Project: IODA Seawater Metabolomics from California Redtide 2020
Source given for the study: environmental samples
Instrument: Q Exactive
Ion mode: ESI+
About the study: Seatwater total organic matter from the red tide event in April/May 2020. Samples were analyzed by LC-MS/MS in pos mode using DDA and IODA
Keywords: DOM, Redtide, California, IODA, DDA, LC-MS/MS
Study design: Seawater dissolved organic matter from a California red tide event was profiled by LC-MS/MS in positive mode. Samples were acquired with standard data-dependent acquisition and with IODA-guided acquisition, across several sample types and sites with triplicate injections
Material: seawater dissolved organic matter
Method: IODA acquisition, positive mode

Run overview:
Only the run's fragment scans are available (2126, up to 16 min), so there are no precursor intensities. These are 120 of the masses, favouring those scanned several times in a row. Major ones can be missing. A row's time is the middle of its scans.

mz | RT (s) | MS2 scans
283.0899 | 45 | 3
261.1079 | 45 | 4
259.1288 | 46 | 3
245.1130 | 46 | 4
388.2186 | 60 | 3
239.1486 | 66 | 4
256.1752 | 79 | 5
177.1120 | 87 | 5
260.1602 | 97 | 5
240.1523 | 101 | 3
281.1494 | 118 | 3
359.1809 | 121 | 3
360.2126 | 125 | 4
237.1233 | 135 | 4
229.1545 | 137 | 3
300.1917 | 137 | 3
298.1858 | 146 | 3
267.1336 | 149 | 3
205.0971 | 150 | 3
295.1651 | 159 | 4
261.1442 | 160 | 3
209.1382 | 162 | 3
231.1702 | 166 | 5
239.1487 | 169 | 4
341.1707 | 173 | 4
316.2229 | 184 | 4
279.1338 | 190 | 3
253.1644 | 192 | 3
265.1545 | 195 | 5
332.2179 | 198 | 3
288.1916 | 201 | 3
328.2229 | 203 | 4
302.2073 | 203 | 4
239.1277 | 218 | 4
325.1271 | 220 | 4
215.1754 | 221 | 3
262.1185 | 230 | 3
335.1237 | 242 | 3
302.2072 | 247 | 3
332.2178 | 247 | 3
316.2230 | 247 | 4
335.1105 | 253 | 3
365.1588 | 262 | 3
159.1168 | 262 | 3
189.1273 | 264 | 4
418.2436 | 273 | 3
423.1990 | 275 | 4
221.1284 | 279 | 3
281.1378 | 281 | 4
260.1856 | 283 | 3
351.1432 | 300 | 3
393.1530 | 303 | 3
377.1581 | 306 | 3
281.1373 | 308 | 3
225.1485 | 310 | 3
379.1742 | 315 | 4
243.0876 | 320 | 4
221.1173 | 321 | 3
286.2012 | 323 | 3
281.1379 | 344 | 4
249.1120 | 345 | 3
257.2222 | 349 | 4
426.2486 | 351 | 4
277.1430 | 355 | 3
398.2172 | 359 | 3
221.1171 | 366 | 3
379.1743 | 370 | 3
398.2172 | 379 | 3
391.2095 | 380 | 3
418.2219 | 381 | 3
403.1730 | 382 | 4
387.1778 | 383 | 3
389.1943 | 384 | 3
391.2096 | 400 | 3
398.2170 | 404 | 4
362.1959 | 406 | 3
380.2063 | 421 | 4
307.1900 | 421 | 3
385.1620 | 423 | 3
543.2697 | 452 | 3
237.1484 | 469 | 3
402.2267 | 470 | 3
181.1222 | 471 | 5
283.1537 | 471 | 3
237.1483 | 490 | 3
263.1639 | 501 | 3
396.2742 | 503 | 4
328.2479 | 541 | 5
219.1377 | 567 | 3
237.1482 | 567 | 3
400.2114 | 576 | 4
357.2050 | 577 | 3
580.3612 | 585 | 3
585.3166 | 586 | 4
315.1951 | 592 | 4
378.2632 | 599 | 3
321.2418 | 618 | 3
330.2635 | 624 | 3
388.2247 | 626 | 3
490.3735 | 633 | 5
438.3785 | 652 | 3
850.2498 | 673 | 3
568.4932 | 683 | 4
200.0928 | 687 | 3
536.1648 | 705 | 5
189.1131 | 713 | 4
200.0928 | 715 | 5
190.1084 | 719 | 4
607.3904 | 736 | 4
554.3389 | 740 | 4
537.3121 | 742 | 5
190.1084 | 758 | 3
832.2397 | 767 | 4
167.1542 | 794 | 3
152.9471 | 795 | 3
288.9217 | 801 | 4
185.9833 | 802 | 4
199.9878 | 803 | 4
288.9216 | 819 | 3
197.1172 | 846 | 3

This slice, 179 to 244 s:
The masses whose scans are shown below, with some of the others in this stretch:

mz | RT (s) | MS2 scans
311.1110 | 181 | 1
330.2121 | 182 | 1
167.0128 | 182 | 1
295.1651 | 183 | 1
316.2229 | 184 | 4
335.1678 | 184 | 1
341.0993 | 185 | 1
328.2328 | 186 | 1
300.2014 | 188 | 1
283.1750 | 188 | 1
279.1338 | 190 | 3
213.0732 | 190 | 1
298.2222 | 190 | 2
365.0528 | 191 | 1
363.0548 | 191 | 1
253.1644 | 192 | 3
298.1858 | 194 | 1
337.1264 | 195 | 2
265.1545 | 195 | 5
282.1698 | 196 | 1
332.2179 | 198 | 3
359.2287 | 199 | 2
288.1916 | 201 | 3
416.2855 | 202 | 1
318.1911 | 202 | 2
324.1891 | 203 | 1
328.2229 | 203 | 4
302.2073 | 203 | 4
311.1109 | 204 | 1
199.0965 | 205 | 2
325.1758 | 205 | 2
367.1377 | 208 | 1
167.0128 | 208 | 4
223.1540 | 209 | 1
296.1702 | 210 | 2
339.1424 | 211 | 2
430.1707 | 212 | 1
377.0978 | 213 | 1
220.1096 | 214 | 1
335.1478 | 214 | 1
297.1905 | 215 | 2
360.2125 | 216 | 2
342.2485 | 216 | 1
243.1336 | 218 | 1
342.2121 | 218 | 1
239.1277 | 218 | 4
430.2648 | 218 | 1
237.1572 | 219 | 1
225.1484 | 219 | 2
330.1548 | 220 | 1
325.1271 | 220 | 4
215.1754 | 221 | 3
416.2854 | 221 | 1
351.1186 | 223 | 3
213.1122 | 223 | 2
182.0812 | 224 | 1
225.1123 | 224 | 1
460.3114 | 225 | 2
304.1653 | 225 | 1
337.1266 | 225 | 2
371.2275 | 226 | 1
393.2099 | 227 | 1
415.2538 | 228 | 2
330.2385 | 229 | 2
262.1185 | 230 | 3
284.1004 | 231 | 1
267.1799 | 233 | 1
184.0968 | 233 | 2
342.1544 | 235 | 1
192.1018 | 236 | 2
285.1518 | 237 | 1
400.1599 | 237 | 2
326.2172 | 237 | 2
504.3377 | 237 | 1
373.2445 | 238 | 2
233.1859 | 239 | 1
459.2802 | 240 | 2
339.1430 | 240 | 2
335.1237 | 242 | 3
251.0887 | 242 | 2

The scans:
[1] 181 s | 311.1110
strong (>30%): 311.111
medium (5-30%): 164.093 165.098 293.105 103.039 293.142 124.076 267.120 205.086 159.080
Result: Fragments: 205.086 C12H13O3+, 124.076 C7H10NO+, 103.039 C4H7O3+. Tentative composition C14H16N4NaO3+.

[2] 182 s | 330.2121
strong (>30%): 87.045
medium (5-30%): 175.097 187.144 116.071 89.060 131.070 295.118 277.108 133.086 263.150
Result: C13H32NO8+; most likely C13H28O8 as [M+NH4]+. No structure assigned. A better scan would help confirm this.

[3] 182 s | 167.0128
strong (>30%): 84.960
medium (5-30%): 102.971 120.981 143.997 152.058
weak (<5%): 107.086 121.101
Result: Reads as inorganic or metal-containing ion.

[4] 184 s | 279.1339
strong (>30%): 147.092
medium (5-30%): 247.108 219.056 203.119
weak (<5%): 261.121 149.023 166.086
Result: Precursor loses CH4O to 247.108, C5H8O4 to 147.092. Assigned product ions: 247.108 C13H15N2O3+, 203.119 C12H15N2O+, 149.023 C8H5O3+, 147.092 C9H11N2+. Tentatively alpha-ribazole, Cc1cc2ncn(C3OC(CO)C(O)C3O)c2cc1C (C14H18N2O4, [M+H]+).
Ranked candidates for C14H18N2O4 [M+H]+: alpha-ribazole, Cc1cc2ncn(C3OC(CO)C(O)C3O)c2cc1C, p=65%; other, p=35%

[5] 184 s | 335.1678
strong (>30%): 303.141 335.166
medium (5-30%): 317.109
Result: Elutes with scan 2, and together they fit one molecule, C13H28O8, as [M+NH4]+ there and [M+Na]+ here. Without that clue: Candidate ion formulas, none certain: C19H27O3S+, score 0.09.

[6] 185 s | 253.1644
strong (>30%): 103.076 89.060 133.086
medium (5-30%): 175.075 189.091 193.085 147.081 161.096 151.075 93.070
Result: Fragment formulas: 151.075 C9H11O2+, 103.076 C5H11O2+, 89.060 C4H9O2+. [M+H]+ of C11H24O6; a weak lead is 2,5,8,11,14-Pentaoxahexadecan-16-ol, COCCOCCOCCOCCOCCO or something close to it.
Ranked candidates for C11H24O6 [M+H]+: 2,5,8,11,14-Pentaoxahexadecan-16-ol, COCCOCCOCCOCCOCCO, p=34%; other, p=66%

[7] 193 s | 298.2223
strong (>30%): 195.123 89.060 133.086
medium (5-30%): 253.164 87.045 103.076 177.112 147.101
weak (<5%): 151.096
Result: Precursor loses C2H7N to 253.164. Assigned product ions: 195.123 C8H19O5+, 89.060 C4H9O2+. Tentative composition C13H32NO6+.

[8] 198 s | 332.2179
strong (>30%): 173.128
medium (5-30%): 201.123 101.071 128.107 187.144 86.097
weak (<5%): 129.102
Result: Fragments: 201.123 C9H17N2O3+, 173.128 C8H17N2O2+, 128.107 C7H14NO+, 101.071 C4H9N2O+. C15H30N3O5+; most likely C15H29N3O5 as [M+H]+. No structure assigned.
Ranked candidates for C15H29N3O5 [M+H]+: Thr-Val-Leu, CC(C)CC(NC(=O)C(NC(=O)C(N)C(C)O)C(C)C)C(=O)O, p=21%; Thr-Val-Ile, CCC(C)C(NC(=O)C(NC(=O)C(N)C(C)O)C(C)C)C(=O)O, p=9%; other, p=70%

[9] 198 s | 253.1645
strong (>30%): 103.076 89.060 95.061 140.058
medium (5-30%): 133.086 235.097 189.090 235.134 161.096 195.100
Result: Peaks explained: 103.076 C5H11O2+, 89.060 C4H9O2+. [M+H]+ of C11H24O6; probably 2,5,8,11,14-Pentaoxahexadecan-16-ol, COCCOCCOCCOCCOCCO or a near isomer. Class: Organooxygen compounds.
Ranked candidates for C11H24O6 [M+H]+: 2,5,8,11,14-Pentaoxahexadecan-16-ol, COCCOCCOCCOCCOCCO, p=27%; other, p=73%

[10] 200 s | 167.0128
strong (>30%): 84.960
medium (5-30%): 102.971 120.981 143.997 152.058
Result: Reads as inorganic or metal-containing ion.

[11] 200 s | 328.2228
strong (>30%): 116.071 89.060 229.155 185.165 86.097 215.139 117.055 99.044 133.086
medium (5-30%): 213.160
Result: Assigned ions: 229.155 C11H21N2O3+, 185.165 C10H21N2O+, 116.071 C5H10NO2+, 86.097 C5H12N+. [M+H]+ of C16H29N3O4; a weak lead is Ile-Val-Pro, CCC(C)C(N)C(=O)NC(C(=O)N1CCCC1C(=O)O)C(C)C or something close to it.

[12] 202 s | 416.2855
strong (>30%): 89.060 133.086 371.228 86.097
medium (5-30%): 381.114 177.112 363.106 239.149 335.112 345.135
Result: Precursor loses C2H7N to 371.228. Tentative composition C18H42NO9+. A better scan would help confirm this.

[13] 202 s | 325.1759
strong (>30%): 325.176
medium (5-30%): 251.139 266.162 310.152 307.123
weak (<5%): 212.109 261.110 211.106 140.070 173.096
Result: Reads as calcium adduct ion (CaC10H29N4O5+).

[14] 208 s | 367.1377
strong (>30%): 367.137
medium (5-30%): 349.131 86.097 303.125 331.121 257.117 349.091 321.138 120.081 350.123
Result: Fragments with one fitting formula: 120.081 C8H10N+, 86.097 C5H12N+.

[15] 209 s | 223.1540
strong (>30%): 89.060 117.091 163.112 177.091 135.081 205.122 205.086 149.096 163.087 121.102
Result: Assigned ions: 117.091 C6H13O2+, 89.060 C4H9O2+. Tentative composition C10H23O5+.

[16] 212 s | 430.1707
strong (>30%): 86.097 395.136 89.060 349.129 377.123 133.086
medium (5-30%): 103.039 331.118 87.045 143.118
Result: Precursor loses H2O + NH3 to 395.136. Assigned ions: 395.136 C19H23O9+, 377.123 C19H21O8+, 349.129 C18H21O7+, 103.039 C4H7O3+, 89.060 C4H9O2+, 86.097 C5H12N+. Tentative composition C19H28NO10+.

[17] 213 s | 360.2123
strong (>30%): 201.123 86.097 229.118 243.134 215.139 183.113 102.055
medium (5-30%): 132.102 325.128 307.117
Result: Assigned product ions: 243.134 C11H19N2O4+, 229.118 C10H17N2O4+, 201.123 C9H17N2O3+, 86.097 C5H12N+. C16H30N3O6+; most likely C16H29N3O6 as [M+H]+. No structure assigned.

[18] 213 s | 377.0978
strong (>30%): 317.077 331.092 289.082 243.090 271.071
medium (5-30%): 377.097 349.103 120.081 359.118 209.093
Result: Peaks explained: 331.092 C16H15N2O6+, 317.077 C15H13N2O6+. Formula only (level 4): C17H16N2O8, [M+H]+.

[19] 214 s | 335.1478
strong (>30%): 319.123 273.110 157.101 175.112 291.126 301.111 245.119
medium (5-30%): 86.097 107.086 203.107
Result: Precursor loses C5H8O4 to 203.107. Fragments with one fitting formula: 157.101 C12H13+, 107.086 C8H11+, 86.097 C5H12N+.

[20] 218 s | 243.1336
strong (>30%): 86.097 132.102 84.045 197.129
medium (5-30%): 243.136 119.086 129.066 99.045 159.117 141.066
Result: Peaks explained: 132.102 C6H14NO2+, 86.097 C5H12N+, 84.045 C4H6NO+. Composition C11H19N2O4+; not identified further. Class: Carboxylic acids and derivatives.

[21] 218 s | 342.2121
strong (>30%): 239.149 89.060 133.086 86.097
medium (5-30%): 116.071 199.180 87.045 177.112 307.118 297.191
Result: Assigned product ions: 297.191 C13H29O7+, 239.149 C10H23O6+, 177.112 C8H17O4+, 89.060 C4H9O2+, 87.045 C4H7O2+. Composition C14H32NO8+; not identified further.

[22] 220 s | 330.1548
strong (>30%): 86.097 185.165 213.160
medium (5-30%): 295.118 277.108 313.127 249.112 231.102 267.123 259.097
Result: Precursor loses H2O + NH3 to 295.118. Fragments with one fitting formula: 86.097 C5H12N+.

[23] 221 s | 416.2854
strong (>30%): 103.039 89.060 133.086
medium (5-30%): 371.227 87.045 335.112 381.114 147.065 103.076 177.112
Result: Assigned ions: 103.039 C4H7O3+, 89.060 C4H9O2+. C18H42NO9+; most likely C18H38O9 as [M+NH4]+. No structure assigned.

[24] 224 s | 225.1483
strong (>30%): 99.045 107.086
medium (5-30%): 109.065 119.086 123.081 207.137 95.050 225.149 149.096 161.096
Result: Assigned ions: 119.086 C9H11+, 109.065 C7H9O+, 107.086 C8H11+, 99.045 C5H7O2+. C13H21O3+; most likely C13H20O3 as [M+H]+. No structure assigned.

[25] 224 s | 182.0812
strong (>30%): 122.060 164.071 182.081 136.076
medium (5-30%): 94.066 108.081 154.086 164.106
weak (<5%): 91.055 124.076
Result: Fragments: 164.071 C9H10NO2+, 136.076 C8H10NO+, 122.060 C7H8NO+, 108.081 C7H10N+, 94.066 C6H8N+, 91.055 C7H7+. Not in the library, but it fragments like 4-Amino-L-Phenylalanine (Nc1ccc(CC(N)C(=O)O)cc1) offset by +0.9840 = +O -HN. Ion C9H12NO3+, neutral C9H11NO3. Treat the relationship as a lead only.

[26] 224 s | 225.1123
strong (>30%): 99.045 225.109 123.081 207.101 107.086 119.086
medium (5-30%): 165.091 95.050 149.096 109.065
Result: Assigned ions: 107.086 C8H11+, 99.045 C5H7O2+. Composition C12H17O4+; not identified further.

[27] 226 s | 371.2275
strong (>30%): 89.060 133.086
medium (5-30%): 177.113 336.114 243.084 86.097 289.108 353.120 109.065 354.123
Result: Fragments: 177.113 C8H17O4+, 109.065 C7H9O+, 89.060 C4H9O2+. Tentatively Octaethylene glycol, OCCOCCOCCOCCOCCOCCOCCOCCO (C16H34O9, [M+H]+).
Ranked candidates for C16H34O9 [M+H]+: Octaethylene glycol, OCCOCCOCCOCCOCCOCCOCCOCCO, p=62%; other, p=38%

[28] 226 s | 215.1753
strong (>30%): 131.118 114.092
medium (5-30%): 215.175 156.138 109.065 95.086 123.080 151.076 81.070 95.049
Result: Fragments: 156.138 C9H18NO+, 131.118 C6H15N2O+, 114.092 C6H12NO+, 109.065 C7H9O+. C11H23N2O2+; most likely C11H22N2O2 as [M+H]+. No structure assigned.

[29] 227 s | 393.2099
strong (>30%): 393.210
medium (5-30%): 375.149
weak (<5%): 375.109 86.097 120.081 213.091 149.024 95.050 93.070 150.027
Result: Comes out with scan 27, and the two masses fit one molecule, C16H34O9, as [M+H]+ there and [M+Na]+ here. Going by this scan only: Fragments with one fitting formula: 120.081 C8H10N+, 95.050 C6H7O+, 93.070 C7H9+, 86.097 C5H12N+.

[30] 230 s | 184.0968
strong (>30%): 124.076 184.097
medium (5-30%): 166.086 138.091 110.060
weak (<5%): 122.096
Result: Fragment formulas: 166.086 C9H12NO2+, 138.091 C8H12NO+, 124.076 C7H10NO+, 122.096 C8H12N+, 110.060 C6H8NO+. C9H14NO3+; most likely C9H13NO3 as [M+H]+. No structure assigned.
Ranked candidates for C9H13NO3 [M+H]+: CC1(C)OC(=O)C2C(=O)NCCC21, p=7%; O=C(O)CC12CCCN1C(=O)CC2 (in silico), p=4%; other, p=89%

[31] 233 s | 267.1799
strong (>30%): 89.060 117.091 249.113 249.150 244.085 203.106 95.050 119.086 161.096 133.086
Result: C12H27O6+; most likely C12H26O6 as [M+H]+. No structure assigned.
Ranked candidates for C12H26O6 [M+H]+: 3,6,9,12,15-Pentaoxaheptadecan-1-ol, CCOCCOCCOCCOCCOCCO, p=26%; other, p=74%

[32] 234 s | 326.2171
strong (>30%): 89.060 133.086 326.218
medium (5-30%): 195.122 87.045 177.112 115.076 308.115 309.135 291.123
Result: Peaks explained: 195.122 C8H19O5+, 177.112 C8H17O4+, 89.060 C4H9O2+, 87.045 C4H7O2+. C14H32NO7+; most likely C14H28O7 as [M+NH4]+. No structure assigned.
Ranked candidates for C14H28O7 [M+NH4]+: C=COCCOCCOCCOCCOCCOCCO, p=13%; 21-Crown-7, C1COCCOCCOCCOCCOCCOCCO1, p=3%; other, p=84%

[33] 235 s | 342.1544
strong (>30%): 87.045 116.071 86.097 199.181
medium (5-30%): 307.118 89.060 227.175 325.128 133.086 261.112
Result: Assigned ions: 307.118 C16H19O6+, 87.045 C4H7O2+. Composition C16H24NO7+; not identified further.

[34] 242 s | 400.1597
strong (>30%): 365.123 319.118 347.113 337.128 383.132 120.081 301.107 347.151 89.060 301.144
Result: Assigned ions: 365.123 C18H21O8+, 347.113 C18H19O7+, 319.118 C17H19O6+. Composition C18H26NO9+; not identified further.

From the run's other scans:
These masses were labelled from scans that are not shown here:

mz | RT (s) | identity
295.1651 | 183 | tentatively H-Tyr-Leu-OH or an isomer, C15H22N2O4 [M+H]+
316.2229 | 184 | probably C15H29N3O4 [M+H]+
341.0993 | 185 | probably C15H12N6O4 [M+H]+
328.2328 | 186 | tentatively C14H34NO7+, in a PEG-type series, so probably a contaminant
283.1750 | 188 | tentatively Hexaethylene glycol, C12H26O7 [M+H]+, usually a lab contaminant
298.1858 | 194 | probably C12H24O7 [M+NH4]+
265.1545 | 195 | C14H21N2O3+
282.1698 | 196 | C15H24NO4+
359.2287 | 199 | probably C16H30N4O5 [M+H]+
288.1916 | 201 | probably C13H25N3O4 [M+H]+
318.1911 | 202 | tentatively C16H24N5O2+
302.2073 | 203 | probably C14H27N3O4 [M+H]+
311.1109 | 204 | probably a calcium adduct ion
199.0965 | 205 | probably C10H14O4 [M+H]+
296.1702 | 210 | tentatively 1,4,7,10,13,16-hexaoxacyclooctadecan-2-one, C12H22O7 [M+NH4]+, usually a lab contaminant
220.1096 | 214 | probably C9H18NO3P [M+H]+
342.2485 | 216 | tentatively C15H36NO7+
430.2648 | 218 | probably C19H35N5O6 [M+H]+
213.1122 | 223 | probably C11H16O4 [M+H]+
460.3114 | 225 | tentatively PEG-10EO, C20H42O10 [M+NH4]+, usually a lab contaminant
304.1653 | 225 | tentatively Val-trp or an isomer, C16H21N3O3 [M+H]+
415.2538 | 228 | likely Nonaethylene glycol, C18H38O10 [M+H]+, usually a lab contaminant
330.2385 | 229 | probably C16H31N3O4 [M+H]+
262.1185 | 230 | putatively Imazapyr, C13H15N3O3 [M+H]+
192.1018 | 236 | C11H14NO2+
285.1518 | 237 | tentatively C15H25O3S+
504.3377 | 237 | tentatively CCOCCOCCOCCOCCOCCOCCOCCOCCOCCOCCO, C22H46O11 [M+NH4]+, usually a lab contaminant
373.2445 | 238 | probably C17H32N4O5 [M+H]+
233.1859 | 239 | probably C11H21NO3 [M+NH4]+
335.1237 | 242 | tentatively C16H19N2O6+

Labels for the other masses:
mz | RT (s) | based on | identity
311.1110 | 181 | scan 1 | tentatively C14H16N4NaO3+
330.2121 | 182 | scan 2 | probably C13H28O8 [M+NH4]+
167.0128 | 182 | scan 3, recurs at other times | probably an inorganic or metal-containing ion (perhaps background, or a peak's tail)
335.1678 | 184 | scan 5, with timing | probably [M+Na]+ of the molecule that gives 330.2121 (C13H28O8)
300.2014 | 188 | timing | probably [M+NH4]+ of the molecule that gives 283.1750 (tentatively Hexaethylene glycol), usually a lab contaminant
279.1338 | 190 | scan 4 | tentatively alpha-ribazole, C14H18N2O4 [M+H]+
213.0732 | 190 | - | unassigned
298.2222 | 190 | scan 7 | tentatively C13H32NO6+
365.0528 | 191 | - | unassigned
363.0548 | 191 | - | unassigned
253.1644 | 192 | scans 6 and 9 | likely 2,5,8,11,14-Pentaoxahexadecan-16-ol or an isomer, C11H24O6 [M+H]+, usually a lab contaminant
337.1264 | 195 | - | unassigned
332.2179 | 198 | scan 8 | probably C15H29N3O5 [M+H]+
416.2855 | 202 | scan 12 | tentatively C18H42NO9+, in a PEG-type series, so probably a contaminant
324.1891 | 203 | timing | probably [M+Na]+ of the molecule that gives 302.2073 (C14H27N3O4)
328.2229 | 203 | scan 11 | tentatively Ile-Val-Pro or an isomer, C16H29N3O4 [M+H]+
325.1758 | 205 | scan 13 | probably a calcium adduct ion
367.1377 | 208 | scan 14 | unassigned
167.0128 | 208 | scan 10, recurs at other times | probably an inorganic or metal-containing ion (perhaps background, or a peak's tail)
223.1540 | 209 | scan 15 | tentatively C10H23O5+
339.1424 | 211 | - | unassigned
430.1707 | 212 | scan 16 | tentatively C19H28NO10+
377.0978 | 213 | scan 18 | probably C17H16N2O8 [M+H]+
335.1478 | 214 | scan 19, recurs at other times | unassigned (perhaps background, or a peak's tail)
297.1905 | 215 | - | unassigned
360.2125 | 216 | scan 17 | probably C16H29N3O6 [M+H]+
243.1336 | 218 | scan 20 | C11H19N2O4+
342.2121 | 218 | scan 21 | C14H32NO8+
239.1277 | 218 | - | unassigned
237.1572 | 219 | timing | probably [M+Na]+ of the molecule that gives 215.1754 (C11H22N2O2)
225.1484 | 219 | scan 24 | probably C13H20O3 [M+H]+
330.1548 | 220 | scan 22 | unassigned
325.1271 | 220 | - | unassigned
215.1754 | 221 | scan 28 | probably C11H22N2O2 [M+H]+
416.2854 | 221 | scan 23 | probably C18H38O9 [M+NH4]+, in a PEG-type series, so probably a contaminant
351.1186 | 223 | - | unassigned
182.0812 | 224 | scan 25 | C9H12NO3+
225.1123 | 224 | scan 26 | C12H17O4+
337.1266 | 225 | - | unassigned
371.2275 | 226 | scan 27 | tentatively Octaethylene glycol, C16H34O9 [M+H]+, usually a lab contaminant
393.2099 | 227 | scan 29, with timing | probably [M+Na]+ of the molecule that gives 371.2275 (tentatively Octaethylene glycol), usually a lab contaminant
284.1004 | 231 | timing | probably [M+Na]+ of the molecule that gives 262.1185 (putatively Imazapyr)
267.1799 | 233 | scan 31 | probably C12H26O6 [M+H]+
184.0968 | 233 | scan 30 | probably C9H13NO3 [M+H]+
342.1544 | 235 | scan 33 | C16H24NO7+
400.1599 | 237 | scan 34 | C18H26NO9+
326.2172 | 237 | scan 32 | probably C14H28O7 [M+NH4]+
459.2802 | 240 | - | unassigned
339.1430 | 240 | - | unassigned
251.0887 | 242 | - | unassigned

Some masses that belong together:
- At 182 s, 2 masses probably come from one molecule, C13H28O8: 330.2121 [M+NH4]+ and 335.1678 [M+Na]+.
- At 188 s, 2 masses probably come from one molecule, tentatively Hexaethylene glycol (C12H26O7), usually a lab contaminant: 283.1750 [M+H]+ and 300.2014 [M+NH4]+.
- At 203 s, 2 masses probably come from one molecule, C14H27N3O4: 302.2073 [M+H]+ and 324.1891 [M+Na]+.
- At 221 s, 2 masses probably come from one molecule, C11H22N2O2: 215.1754 [M+H]+ and 237.1572 [M+Na]+.
- At 226 s, 2 masses probably come from one molecule, tentatively Octaethylene glycol (C16H34O9), usually a lab contaminant: 371.2275 [M+H]+ and 393.2099 [M+Na]+.
- At 230 s, 2 masses probably come from one molecule, putatively Imazapyr (C13H15N3O3): 262.1185 [M+H]+ and 284.1004 [M+Na]+.